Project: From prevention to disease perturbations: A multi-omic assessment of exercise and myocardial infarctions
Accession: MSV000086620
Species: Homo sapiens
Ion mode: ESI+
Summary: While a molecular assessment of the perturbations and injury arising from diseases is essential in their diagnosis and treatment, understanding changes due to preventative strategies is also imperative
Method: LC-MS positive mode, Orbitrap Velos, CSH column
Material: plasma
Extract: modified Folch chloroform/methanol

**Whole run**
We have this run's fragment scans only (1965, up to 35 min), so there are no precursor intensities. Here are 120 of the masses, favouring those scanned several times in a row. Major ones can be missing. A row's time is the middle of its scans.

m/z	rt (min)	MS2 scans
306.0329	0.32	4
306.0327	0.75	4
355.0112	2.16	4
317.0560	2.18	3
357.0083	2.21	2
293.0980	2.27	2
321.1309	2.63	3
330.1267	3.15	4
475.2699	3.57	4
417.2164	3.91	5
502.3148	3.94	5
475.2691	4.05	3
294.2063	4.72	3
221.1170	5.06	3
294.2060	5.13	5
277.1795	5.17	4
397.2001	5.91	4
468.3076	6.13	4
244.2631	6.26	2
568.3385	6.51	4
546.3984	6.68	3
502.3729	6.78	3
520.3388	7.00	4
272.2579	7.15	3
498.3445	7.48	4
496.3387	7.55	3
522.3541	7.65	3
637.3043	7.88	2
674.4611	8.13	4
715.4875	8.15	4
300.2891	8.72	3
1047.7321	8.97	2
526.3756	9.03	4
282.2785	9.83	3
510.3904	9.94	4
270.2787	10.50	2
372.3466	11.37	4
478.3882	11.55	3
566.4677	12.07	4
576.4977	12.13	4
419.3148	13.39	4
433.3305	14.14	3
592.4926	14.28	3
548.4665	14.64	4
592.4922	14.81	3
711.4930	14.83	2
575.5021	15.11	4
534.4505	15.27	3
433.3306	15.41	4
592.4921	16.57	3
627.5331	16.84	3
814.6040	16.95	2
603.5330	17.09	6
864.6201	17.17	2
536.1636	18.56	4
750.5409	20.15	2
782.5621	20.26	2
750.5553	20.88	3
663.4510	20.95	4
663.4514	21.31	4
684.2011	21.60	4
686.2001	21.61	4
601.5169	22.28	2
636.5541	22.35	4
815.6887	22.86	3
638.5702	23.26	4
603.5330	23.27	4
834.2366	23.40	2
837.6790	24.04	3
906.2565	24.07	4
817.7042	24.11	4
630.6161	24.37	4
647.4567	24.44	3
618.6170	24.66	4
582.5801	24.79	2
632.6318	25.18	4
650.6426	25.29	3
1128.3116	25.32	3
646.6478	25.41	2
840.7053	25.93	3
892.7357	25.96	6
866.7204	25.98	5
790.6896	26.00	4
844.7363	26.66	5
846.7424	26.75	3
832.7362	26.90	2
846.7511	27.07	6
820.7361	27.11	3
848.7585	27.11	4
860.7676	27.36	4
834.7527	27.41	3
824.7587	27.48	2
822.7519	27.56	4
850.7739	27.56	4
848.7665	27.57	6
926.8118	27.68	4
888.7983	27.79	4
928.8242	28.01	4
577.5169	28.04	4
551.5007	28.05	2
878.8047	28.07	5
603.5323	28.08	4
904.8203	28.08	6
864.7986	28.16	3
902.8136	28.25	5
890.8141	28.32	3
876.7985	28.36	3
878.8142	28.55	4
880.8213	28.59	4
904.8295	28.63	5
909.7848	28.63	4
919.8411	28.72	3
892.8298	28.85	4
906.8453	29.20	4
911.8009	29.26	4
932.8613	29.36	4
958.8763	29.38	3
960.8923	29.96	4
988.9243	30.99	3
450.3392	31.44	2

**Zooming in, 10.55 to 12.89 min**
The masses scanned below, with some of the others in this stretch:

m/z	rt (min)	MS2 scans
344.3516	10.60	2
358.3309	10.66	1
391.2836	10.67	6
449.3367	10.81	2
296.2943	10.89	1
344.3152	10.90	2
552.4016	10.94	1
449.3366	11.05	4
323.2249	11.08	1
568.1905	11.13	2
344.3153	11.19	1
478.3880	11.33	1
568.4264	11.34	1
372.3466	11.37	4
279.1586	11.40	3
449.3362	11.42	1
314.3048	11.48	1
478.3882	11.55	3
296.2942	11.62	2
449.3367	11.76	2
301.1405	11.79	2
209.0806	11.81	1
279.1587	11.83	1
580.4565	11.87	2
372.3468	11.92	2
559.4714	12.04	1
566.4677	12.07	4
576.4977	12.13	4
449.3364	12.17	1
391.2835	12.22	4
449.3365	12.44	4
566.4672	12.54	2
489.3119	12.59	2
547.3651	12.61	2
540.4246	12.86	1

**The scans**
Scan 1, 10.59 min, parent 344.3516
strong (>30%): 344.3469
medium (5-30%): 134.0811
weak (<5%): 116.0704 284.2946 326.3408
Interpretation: Fragments with one fitting formula: 134.0811 C5H12NO3+, 116.0704 C5H10NO2+. No formula scored well. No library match.

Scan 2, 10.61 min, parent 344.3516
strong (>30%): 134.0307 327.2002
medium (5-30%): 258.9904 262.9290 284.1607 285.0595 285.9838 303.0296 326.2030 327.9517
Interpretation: Best ion formula, uncertain: C21H46NO2+. This scan alone may not settle the call.

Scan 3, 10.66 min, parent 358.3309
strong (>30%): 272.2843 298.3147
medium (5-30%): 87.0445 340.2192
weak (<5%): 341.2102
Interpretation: Best ion formula, uncertain: C21H44NO3+. This scan alone may not settle the call. Some main peaks are unassigned, so the spectrum may be mixed.

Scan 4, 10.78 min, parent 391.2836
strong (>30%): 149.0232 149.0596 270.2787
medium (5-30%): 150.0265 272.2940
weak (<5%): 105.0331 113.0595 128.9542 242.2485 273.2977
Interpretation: Ion C24H39O4+, likely [M+H]+ of C24H38O4; structure open. Likely class: Benzene and substituted derivatives. This scan alone may not settle the call.

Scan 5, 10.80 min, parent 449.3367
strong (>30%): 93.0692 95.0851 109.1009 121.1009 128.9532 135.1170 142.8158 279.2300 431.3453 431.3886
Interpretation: Best ion formula, uncertain: C26H45N2O4+. This scan alone may not settle the call.

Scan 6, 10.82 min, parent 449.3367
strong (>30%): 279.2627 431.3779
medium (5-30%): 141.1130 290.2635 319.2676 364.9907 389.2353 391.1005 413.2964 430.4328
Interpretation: Best ion formula, uncertain: C26H45N2O4+. This scan alone may not settle the call. Some main peaks are unassigned, so the spectrum may be mixed.

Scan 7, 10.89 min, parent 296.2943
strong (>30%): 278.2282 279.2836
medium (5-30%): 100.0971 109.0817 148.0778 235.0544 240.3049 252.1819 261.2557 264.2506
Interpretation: Best ion formula, uncertain: C19H38NO+. This scan alone may not settle the call. Some main peaks are unassigned, so the spectrum may be mixed.

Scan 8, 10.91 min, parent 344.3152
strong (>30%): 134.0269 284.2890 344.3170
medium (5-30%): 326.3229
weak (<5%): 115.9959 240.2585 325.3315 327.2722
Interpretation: Composition C20H42NO3+; not identified further. This scan alone may not settle the call.

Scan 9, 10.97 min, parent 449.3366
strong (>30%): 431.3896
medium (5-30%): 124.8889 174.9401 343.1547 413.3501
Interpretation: Best ion formula, uncertain: C26H45N2O4+. This scan alone may not settle the call.

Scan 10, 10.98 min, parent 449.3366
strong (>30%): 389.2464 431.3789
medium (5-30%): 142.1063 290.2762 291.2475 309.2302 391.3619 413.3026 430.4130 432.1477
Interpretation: Best ion formula, uncertain: C26H45N2O4+. This scan alone may not settle the call. Some main peaks are unassigned, so the spectrum may be mixed.

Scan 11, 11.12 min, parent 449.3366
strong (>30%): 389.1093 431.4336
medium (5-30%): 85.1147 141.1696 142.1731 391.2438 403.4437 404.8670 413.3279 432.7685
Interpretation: Best ion formula, uncertain: C26H45N2O4+. This scan alone may not settle the call. Some main peaks are unassigned, so the spectrum may be mixed.

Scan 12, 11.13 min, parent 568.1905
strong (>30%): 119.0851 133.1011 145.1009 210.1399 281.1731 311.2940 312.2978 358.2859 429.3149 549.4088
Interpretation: Reads as siloxane background ion. This scan alone may not settle the call.

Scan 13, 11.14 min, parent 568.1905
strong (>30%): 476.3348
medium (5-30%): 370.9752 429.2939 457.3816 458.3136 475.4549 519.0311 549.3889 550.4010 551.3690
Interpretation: Reads as siloxane background ion. This scan alone may not settle the call.

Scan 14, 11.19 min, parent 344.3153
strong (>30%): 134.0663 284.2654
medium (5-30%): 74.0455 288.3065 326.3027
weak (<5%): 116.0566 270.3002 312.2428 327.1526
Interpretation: Composition C20H42NO3+; not identified further. This scan alone may not settle the call.

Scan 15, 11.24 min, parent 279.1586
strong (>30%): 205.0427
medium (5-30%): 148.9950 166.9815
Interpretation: Composition C16H23O4+; not identified further. This scan alone may not settle the call. Some main peaks are unassigned, so the spectrum may be mixed.

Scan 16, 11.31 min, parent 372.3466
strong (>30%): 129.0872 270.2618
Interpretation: Best ion formula, uncertain: C22H46NO3+. This scan alone may not settle the call. Some main peaks are unassigned, so the spectrum may be mixed.

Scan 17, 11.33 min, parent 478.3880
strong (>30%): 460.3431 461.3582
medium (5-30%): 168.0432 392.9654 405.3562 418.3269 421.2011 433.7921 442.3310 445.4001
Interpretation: Best ion formula, uncertain: C29H52NO4+. Some main peaks are unassigned, so the spectrum may be mixed.

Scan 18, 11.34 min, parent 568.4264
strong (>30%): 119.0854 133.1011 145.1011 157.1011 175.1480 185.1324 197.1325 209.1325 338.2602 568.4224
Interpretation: Fragments with one fitting formula: 157.1011 C12H13+, 145.1011 C11H13+, 133.1011 C10H13+, 119.0854 C9H11+. Formula candidates: C36H59NO2P+ 0.14. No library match.

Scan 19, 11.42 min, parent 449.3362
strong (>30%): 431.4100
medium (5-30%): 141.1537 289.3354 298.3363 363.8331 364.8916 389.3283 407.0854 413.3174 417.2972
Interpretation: Mass differences fit 2 H2O to 413.3174. Best ion formula, uncertain: C26H45N2O4+. This scan alone may not settle the call. Some main peaks are unassigned, so the spectrum may be mixed.

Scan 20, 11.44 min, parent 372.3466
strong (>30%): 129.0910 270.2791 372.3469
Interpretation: Composition C22H46NO3+; not identified further. This scan alone may not settle the call.

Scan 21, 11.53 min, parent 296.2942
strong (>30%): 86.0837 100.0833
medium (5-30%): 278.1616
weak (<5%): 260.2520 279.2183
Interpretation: Best ion formula, uncertain: C19H38NO+. This scan alone may not settle the call.

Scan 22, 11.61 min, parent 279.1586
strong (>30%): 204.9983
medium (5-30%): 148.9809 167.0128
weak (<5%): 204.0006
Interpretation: Best ion formula, uncertain: C16H23O4+. This scan alone may not settle the call. Some main peaks are unassigned, so the spectrum may be mixed.

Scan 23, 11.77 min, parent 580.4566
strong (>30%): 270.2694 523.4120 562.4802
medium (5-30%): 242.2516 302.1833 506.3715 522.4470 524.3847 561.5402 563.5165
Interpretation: Best ion formula, uncertain: C34H62NO6+. This scan alone may not settle the call. Some main peaks are unassigned, so the spectrum may be mixed.

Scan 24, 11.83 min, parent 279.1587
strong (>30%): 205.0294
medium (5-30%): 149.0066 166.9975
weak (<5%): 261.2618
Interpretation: Best ion formula, uncertain: C16H23O4+. This scan alone may not settle the call. Some main peaks are unassigned, so the spectrum may be mixed.

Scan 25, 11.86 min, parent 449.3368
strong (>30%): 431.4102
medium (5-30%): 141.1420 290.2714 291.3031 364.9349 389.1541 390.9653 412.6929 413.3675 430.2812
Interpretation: Best ion formula, uncertain: C26H45N2O4+. This scan alone may not settle the call. Some main peaks are unassigned, so the spectrum may be mixed.

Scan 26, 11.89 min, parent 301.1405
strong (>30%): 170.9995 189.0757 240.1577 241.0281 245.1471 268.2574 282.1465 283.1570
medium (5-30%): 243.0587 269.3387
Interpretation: Composition C16H22NaO4+; not identified further. This scan alone may not settle the call.

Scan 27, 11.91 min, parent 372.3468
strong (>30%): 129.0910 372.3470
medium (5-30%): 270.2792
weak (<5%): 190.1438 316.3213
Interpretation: Best ion formula, uncertain: C22H46NO3+. This scan alone may not settle the call.

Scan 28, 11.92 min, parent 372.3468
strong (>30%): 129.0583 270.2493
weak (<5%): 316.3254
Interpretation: Best ion formula, uncertain: C22H46NO3+. This scan alone may not settle the call. Some main peaks are unassigned, so the spectrum may be mixed.

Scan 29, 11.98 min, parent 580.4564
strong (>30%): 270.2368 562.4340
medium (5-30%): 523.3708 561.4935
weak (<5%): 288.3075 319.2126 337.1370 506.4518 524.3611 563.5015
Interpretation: Best ion formula, uncertain: C34H62NO6+. This scan alone may not settle the call.

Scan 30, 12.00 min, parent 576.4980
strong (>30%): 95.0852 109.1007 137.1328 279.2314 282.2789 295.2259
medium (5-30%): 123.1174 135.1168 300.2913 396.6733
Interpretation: Best ion formula, uncertain: C36H66NO4+.

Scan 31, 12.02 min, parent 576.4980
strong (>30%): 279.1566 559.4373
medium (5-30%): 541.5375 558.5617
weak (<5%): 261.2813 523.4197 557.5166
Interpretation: Best ion formula, uncertain: C36H66NO4+. This scan alone may not settle the call. Some main peaks are unassigned, so the spectrum may be mixed.

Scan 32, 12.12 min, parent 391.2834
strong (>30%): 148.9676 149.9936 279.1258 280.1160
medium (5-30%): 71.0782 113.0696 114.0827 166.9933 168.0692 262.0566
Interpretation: Composition C24H39O4+; not identified further. This scan alone may not settle the call. Some main peaks are unassigned, so the spectrum may be mixed.

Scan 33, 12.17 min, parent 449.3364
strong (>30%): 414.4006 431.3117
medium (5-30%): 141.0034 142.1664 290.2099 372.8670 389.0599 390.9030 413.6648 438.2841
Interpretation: Best ion formula, uncertain: C26H45N2O4+. This scan alone may not settle the call. Some main peaks are unassigned, so the spectrum may be mixed.

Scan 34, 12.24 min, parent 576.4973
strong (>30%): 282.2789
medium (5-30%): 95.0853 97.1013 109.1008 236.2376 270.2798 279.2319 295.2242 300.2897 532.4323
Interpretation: Best ion formula, uncertain: C36H66NO4+.

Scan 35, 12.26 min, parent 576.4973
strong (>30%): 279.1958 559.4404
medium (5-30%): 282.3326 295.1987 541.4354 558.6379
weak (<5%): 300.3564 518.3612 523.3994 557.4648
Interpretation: Best ion formula, uncertain: C36H66NO4+. This scan alone may not settle the call. Some main peaks are unassigned, so the spectrum may be mixed.

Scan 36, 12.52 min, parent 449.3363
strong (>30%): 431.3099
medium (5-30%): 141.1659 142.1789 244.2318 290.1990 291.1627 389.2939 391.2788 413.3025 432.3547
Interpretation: Best ion formula, uncertain: C26H45N2O4+. This scan alone may not settle the call. Some main peaks are unassigned, so the spectrum may be mixed.

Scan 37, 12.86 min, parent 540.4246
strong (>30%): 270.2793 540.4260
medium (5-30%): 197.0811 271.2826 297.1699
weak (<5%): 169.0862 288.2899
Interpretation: Best ion formula, uncertain: C31H58NO6+. This scan alone may not settle the call.

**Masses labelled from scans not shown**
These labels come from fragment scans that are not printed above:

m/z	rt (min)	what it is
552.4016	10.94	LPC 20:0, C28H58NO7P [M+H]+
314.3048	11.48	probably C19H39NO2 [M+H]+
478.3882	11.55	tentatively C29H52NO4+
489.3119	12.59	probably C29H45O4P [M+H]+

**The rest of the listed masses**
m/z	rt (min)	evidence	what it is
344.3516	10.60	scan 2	tentatively C21H46NO2+
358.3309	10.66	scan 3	tentatively C21H44NO3+ (the spectrum may be mixed)
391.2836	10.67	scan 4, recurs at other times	probably C24H38O4 [M+H]+ (perhaps background, or a peak's tail)
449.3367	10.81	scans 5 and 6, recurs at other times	tentatively C26H45N2O4+ (perhaps background, or a peak's tail)
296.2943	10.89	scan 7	tentatively C19H38NO+ (the spectrum may be mixed)
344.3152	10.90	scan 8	probably C20H42NO3+
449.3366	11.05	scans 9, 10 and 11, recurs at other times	tentatively C26H45N2O4+ (perhaps background, or a peak's tail)
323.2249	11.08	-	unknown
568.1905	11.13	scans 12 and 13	probably a siloxane background ion
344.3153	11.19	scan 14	probably C20H42NO3+
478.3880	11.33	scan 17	tentatively C29H52NO4+ (the spectrum may be mixed)
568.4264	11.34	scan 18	unknown
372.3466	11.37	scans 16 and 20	tentatively C22H46NO3+ (the spectrum may be mixed)
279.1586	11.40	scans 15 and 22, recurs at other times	probably C16H23O4+ (the spectrum may be mixed) (perhaps background, or a peak's tail)
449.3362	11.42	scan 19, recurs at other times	tentatively C26H45N2O4+ (the spectrum may be mixed) (perhaps background, or a peak's tail)
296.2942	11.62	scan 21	tentatively C19H38NO+
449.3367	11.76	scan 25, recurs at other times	tentatively C26H45N2O4+ (the spectrum may be mixed) (perhaps background, or a peak's tail)
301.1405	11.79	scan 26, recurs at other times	probably C16H22NaO4+ (perhaps background, or a peak's tail)
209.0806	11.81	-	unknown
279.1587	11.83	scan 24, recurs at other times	tentatively C16H23O4+ (the spectrum may be mixed) (perhaps background, or a peak's tail)
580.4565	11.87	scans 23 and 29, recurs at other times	tentatively C34H62NO6+ (the spectrum may be mixed) (perhaps background, or a peak's tail)
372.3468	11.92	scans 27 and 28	tentatively C22H46NO3+
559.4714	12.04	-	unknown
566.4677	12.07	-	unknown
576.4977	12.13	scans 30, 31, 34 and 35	tentatively C36H66NO4+
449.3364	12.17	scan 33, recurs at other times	tentatively C26H45N2O4+ (the spectrum may be mixed) (perhaps background, or a peak's tail)
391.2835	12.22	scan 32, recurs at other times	probably C24H39O4+ (the spectrum may be mixed) (perhaps background, or a peak's tail)
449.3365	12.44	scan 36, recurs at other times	tentatively C26H45N2O4+ (the spectrum may be mixed) (perhaps background, or a peak's tail)
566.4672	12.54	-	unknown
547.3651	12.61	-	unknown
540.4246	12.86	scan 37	tentatively C31H58NO6+